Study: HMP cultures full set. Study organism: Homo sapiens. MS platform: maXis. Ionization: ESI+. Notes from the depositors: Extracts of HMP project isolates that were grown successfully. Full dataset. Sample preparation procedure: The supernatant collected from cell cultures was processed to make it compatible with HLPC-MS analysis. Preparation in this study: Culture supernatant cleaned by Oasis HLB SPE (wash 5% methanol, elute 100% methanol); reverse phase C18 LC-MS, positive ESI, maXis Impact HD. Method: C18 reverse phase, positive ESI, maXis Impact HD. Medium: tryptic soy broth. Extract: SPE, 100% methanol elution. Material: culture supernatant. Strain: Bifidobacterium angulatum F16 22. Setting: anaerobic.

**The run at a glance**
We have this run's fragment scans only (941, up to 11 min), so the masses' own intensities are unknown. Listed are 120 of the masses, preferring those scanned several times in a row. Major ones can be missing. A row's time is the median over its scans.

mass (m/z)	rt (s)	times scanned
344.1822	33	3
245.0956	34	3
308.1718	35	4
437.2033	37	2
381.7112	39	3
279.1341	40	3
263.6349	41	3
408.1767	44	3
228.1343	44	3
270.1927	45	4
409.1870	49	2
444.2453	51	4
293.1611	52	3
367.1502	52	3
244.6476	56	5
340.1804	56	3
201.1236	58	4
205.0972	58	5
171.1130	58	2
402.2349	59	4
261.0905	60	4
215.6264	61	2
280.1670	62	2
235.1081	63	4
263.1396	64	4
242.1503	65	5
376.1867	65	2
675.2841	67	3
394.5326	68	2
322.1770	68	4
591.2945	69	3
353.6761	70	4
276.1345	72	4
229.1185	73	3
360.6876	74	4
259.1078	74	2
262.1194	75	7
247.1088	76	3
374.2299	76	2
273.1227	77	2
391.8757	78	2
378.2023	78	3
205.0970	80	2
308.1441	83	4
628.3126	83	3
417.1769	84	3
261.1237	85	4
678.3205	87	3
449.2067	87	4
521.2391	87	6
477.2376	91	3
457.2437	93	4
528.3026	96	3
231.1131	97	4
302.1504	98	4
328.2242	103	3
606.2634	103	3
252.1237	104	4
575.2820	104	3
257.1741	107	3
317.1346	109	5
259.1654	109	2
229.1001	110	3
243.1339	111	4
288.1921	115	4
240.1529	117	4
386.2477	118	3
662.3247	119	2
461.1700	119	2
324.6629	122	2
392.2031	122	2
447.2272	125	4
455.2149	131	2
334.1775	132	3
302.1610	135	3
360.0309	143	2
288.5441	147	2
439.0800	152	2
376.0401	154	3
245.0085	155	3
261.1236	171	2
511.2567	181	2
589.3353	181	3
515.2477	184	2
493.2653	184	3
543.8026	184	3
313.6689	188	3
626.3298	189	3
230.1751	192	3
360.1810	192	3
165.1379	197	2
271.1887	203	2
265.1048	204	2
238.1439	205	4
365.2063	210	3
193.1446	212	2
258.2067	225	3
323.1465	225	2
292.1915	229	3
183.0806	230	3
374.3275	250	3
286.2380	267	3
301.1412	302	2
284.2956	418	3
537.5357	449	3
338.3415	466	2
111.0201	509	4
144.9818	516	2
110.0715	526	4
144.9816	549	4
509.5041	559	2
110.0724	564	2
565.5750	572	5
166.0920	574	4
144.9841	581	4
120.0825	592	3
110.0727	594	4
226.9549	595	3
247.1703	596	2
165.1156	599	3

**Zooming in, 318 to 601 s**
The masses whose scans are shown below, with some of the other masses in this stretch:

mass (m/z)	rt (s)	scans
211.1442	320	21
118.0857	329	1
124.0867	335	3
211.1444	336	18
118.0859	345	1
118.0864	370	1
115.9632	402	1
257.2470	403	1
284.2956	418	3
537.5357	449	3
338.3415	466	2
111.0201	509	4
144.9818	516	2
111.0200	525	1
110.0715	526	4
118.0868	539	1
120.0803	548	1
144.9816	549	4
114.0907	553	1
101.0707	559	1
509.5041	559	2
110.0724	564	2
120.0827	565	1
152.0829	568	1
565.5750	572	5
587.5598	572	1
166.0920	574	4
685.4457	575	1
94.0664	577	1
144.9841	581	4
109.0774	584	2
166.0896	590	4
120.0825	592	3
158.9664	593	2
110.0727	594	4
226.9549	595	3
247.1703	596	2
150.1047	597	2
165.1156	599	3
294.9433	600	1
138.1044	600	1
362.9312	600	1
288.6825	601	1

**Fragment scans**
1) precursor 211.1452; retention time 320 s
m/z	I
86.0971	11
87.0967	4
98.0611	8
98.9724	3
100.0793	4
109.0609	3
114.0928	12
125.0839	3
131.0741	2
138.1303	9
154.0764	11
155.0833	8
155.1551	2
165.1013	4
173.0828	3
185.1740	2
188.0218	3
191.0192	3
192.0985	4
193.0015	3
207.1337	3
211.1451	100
Tentative composition C11H19N2O2+.

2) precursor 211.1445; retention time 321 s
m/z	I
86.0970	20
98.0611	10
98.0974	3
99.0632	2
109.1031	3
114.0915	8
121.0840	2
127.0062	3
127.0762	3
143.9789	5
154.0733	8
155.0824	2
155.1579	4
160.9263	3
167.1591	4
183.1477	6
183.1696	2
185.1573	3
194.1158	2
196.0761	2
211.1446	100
Likely Cyclo(proline-leucine), CC(C)CC1NC(=O)C2CCCN2C1=O or a close isomer (C11H18N2O2, [M+H]+). Likely class: Carboxylic acids and derivatives.
Peaks: 86.0970 C5H12N+; 98.0611 C5H8NO+; 98.0974 C6H12N+; 114.0915 C6H12NO+ loss of C5H7NO; 127.0762 C7H11O2+ loss of C4H8N2; 154.0733 C7H10N2O2+•; 155.0824 C7H11N2O2+ loss of C4H8; 183.1477 C10H19N2O+ loss of CO; 194.1158 C11H16NO2+ loss of NH3; 211.1446 C11H19N2O2+ precursor
Ranked candidates for C11H18N2O2 [M+H]+: Cyclo(proline-leucine), CC(C)CC1NC(=O)C2CCCN2C1=O, p=0.43; CCCCC1NC(=O)C2CCCN2C1=O, p=0.06; none of these, p=0.51

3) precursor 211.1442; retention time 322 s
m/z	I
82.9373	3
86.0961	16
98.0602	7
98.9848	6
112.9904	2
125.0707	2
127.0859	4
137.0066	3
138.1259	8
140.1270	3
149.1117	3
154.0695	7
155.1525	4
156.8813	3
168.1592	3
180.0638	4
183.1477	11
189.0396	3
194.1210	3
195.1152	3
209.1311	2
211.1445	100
[M+H]+ of C11H18N2O2; a weak lead is Cyclo(proline-leucine), CC(C)CC1NC(=O)C2CCCN2C1=O or something close to it.

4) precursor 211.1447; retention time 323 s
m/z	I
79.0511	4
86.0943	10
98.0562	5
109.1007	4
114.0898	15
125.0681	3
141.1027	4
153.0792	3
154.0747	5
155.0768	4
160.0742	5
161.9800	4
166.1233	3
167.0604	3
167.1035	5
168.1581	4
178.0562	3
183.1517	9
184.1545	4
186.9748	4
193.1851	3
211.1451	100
Tentative composition C11H19N2O2+.

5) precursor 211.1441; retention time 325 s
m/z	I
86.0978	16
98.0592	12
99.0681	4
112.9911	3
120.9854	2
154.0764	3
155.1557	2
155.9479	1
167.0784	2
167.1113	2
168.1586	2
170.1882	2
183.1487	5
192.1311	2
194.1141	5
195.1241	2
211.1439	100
Composition C11H19N2O2+; not identified further.

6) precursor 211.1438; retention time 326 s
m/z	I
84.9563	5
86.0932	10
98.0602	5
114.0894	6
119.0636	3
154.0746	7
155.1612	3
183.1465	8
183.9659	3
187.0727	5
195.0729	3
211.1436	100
Composition C11H19N2O2+; not identified further.

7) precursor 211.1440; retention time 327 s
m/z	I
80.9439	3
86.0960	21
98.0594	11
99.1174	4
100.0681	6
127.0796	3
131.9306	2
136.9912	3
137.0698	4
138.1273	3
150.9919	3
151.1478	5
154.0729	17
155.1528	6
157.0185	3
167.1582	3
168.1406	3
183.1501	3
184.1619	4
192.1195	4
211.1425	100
[M+H]+ of C11H18N2O2; a weak lead is Cyclo(proline-leucine), CC(C)CC1NC(=O)C2CCCN2C1=O or something close to it.
Peaks: 86.0960 C5H12N+; 98.0594 C5H8NO+; 99.1174 C7H15+; 137.0698 C7H9N2O+ loss of C4H10O; 138.1273 C9H16N+ loss of C2H3NO2; 154.0729 C7H10N2O2+•; 155.1528 C9H19N2+ loss of C2O2; 183.1501 C10H19N2O+ loss of CO; 211.1425 C11H19N2O2+ precursor
Ranked candidates for C11H18N2O2 [M+H]+: Cyclo(proline-leucine), CC(C)CC1NC(=O)C2CCCN2C1=O, p=0.43; CCCCC1NC(=O)C2CCCN2C1=O, p=0.08; none of these, p=0.49

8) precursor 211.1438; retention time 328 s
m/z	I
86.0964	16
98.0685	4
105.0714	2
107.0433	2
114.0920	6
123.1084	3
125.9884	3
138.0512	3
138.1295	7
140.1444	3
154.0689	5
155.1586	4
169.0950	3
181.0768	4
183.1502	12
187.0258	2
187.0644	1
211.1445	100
[M+H]+ of C11H18N2O2; a weak lead is Cyclo(proline-leucine), CC(C)CC1NC(=O)C2CCCN2C1=O or something close to it.

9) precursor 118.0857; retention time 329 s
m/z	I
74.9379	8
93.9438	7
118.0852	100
Tentative composition C5H12NO2+.

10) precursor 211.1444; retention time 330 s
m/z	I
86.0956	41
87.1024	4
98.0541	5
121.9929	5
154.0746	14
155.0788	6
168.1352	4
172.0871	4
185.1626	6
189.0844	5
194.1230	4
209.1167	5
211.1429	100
Likely formula C11H18N2O2 ([M+H]+, ion C11H19N2O2+).
Peaks: 86.0956 C5H12N+; 154.0746 C7H10N2O2+•; 211.1429 C11H19N2O2+ precursor

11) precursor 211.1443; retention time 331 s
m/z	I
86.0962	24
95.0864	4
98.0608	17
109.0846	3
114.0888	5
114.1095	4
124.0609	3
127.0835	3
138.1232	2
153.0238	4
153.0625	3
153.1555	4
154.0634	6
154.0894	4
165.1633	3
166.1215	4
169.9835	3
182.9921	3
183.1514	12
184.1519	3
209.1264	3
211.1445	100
Likely formula C11H18N2O2 ([M+H]+, ion C11H19N2O2+).

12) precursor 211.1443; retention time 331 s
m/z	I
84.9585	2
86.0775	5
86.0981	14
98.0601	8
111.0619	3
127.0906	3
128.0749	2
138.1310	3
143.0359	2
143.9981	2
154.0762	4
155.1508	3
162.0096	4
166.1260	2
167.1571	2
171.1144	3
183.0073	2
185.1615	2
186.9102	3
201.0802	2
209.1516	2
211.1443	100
Likely formula C11H18N2O2 ([M+H]+, ion C11H19N2O2+).

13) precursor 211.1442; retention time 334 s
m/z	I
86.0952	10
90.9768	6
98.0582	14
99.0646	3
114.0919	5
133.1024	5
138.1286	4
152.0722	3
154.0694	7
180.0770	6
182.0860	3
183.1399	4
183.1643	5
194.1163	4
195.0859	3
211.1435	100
Likely formula C11H18N2O2 ([M+H]+, ion C11H19N2O2+).

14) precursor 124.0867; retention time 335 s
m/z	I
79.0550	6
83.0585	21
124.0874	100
Composition C6H10N3+; not identified further. A better scan would help confirm this.

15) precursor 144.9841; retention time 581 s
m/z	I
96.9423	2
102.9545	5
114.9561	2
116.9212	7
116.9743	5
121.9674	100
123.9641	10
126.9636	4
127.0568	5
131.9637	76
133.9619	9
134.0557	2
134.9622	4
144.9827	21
Tentative composition C5H2N2NaS+. A better scan would help confirm this. Some main peaks are unassigned, so the spectrum may be mixed.

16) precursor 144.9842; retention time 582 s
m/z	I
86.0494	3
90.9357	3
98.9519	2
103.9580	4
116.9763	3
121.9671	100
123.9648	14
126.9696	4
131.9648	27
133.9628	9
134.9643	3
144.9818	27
Tentative composition C5H2N2NaS+. A better scan would help confirm this. Some main peaks are unassigned, so the spectrum may be mixed.

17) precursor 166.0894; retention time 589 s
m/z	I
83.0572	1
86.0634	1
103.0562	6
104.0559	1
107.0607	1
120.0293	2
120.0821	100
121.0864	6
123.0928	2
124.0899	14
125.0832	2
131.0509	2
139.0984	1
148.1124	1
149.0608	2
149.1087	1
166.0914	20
Tentative composition C6H16NO2S+. A better scan would help confirm this.

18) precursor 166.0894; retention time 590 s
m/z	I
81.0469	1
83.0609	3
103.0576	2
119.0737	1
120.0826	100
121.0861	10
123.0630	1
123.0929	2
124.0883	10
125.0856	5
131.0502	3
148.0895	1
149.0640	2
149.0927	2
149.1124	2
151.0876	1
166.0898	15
Tentative composition C6H16NO2S+. A better scan would help confirm this.

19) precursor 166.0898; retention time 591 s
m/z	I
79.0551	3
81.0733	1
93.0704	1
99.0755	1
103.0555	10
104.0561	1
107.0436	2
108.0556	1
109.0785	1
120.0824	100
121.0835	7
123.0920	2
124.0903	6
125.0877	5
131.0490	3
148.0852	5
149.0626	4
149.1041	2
Tentative composition C6H16NO2S+. A better scan would help confirm this.

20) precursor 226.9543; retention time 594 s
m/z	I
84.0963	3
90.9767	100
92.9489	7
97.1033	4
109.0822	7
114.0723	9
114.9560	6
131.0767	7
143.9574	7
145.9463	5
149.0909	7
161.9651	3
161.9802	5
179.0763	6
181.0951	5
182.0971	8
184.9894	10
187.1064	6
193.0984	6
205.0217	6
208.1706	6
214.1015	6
Likely salt cluster ion. A better scan would help confirm this.

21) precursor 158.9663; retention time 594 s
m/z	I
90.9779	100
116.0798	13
Likely salt cluster ion. A better scan would help confirm this.

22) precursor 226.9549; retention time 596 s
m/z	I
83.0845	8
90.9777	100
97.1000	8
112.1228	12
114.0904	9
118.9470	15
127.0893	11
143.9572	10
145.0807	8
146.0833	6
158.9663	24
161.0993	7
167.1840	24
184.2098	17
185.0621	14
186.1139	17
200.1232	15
Likely inorganic or metal-containing ion. A better scan would help confirm this.

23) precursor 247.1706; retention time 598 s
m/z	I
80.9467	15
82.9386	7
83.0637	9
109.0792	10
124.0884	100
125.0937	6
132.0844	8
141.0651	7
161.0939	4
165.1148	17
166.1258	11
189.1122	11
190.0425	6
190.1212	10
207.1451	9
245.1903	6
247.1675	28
Tentative composition C16H23O2+. A better scan would help confirm this.

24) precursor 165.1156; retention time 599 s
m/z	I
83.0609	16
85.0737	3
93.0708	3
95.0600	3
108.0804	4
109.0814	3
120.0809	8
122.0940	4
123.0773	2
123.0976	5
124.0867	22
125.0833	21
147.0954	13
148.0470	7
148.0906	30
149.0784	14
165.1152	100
Possibly a dimer of the ion at 83.0609. Low-mass fragments fit 120.0809 C8H10N+, 108.0804 C7H10N+, 93.0708 C7H9+, 83.0609 C4H7N2+. Often a marker: 120.0809 (phenylalanine immonium); isomers are possible.

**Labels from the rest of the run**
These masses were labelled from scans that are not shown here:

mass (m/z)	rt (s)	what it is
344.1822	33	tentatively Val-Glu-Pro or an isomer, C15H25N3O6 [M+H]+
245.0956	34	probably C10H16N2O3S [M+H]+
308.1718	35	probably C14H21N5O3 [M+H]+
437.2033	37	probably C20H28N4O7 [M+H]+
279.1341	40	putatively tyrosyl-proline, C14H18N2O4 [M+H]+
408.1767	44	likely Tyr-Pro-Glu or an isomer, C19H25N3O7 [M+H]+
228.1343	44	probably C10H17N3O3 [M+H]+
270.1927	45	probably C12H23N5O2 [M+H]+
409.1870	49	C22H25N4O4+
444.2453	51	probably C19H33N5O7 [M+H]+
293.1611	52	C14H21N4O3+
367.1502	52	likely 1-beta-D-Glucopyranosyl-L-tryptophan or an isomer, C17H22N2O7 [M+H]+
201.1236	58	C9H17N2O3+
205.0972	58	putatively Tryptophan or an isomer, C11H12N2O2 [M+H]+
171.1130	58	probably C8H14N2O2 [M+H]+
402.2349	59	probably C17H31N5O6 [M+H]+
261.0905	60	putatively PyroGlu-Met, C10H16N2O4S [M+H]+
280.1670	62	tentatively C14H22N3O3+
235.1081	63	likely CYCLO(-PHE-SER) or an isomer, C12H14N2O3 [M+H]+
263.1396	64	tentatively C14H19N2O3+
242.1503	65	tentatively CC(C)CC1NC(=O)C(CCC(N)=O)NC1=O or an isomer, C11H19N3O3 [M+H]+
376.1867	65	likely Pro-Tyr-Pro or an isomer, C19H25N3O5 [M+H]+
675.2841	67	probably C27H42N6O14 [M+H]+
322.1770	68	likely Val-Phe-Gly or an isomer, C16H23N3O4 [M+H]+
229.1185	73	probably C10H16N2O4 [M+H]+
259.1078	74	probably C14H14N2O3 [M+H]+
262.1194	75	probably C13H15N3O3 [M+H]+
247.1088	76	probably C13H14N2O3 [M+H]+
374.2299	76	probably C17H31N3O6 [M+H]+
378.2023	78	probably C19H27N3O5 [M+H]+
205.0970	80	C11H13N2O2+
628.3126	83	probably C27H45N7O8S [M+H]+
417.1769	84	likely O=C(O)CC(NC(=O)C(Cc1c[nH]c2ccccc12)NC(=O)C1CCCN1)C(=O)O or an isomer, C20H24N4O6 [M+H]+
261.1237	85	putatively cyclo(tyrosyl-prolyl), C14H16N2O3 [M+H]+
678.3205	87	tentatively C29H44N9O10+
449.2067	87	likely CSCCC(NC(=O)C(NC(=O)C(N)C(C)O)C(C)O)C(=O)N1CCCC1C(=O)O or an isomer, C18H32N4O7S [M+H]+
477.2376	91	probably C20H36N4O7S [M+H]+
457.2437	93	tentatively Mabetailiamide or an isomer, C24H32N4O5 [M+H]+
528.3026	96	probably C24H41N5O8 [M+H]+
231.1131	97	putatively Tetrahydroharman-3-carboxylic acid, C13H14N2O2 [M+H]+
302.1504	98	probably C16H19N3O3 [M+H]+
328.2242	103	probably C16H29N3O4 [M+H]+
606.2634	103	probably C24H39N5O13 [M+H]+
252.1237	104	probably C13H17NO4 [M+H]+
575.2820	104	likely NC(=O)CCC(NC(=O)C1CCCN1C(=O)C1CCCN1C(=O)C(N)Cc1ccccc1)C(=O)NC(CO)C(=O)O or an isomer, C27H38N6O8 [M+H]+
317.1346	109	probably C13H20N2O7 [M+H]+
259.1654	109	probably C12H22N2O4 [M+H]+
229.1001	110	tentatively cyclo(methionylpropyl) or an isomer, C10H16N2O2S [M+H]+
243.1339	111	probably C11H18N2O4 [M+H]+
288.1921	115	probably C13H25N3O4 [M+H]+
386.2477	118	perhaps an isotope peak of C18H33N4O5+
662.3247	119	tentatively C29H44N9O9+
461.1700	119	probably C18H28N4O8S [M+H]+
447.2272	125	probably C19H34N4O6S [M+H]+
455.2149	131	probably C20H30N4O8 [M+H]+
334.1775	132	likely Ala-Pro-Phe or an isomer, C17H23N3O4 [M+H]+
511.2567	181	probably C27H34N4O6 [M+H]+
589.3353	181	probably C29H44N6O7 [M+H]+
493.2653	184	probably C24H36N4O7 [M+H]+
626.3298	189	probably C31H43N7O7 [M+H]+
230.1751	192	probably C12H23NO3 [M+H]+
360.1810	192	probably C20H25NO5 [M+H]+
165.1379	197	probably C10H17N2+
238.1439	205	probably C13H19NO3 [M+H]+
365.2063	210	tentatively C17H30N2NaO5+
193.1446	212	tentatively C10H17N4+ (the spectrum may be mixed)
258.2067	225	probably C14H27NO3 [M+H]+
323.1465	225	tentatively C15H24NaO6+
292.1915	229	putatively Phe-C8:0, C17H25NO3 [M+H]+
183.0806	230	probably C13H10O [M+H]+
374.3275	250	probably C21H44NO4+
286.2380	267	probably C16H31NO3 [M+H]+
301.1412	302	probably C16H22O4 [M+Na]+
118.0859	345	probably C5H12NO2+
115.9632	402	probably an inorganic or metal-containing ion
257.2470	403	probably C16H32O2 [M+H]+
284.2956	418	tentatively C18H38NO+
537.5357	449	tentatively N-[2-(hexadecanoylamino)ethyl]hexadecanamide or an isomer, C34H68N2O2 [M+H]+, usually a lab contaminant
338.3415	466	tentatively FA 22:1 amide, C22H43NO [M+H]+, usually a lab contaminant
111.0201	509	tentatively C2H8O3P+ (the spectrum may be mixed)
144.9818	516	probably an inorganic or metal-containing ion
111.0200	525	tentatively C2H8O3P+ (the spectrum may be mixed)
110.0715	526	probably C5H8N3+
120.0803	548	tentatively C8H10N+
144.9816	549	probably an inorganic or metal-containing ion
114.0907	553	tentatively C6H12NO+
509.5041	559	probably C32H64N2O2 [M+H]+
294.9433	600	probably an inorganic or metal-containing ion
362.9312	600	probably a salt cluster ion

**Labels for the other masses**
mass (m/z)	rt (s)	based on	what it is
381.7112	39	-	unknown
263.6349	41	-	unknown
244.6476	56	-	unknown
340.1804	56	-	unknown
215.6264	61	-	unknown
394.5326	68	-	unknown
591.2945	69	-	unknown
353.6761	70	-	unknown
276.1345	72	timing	probably [M+NH4]+ of the molecule that gives 259.1078 (C14H14N2O3)
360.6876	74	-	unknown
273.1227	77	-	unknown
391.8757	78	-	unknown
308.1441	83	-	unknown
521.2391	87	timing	probably [2M+H]+ of the molecule that gives 261.1237 (putatively cyclo(tyrosyl-prolyl))
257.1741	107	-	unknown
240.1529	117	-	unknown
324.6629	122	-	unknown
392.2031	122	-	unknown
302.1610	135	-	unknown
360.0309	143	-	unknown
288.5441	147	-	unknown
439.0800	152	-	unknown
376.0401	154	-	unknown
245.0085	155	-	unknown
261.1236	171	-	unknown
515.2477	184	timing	probably [M+Na]+ of the molecule that gives 493.2653 (C24H36N4O7)
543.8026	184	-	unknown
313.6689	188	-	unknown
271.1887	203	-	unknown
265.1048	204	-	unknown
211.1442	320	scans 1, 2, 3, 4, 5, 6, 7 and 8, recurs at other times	likely Cyclo(proline-leucine) or an isomer, C11H18N2O2 [M+H]+ (perhaps background, or a peak's tail)
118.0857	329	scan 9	tentatively C5H12NO2+
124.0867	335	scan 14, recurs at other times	probably C6H10N3+ (perhaps background, or a peak's tail)
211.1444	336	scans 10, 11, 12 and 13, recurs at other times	probably C11H18N2O2 [M+H]+ (perhaps background, or a peak's tail)
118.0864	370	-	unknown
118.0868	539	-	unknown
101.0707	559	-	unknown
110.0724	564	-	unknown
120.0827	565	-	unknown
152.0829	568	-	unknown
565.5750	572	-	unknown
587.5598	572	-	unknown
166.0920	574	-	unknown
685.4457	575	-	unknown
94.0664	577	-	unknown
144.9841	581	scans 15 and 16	tentatively C5H2N2NaS+ (the spectrum may be mixed)
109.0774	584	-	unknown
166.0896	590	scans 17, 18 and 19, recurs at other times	tentatively C6H16NO2S+ (perhaps background, or a peak's tail)
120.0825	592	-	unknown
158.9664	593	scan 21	probably a salt cluster ion
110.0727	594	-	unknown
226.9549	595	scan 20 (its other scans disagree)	probably a salt cluster ion
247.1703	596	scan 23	tentatively C16H23O2+
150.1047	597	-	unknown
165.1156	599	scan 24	unknown
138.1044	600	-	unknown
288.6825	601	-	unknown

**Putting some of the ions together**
- At 74 s, 2 masses probably come from one molecule, C14H14N2O3: 259.1078 [M+H]+ and 276.1345 [M+NH4]+.
- At 85 s, 2 masses probably come from one molecule, putatively cyclo(tyrosyl-prolyl) (C14H16N2O3): 261.1237 [M+H]+ and 521.2391 [2M+H]+.
- At 184 s, 2 masses probably come from one molecule, C24H36N4O7: 493.2653 [M+H]+ and 515.2477 [M+Na]+.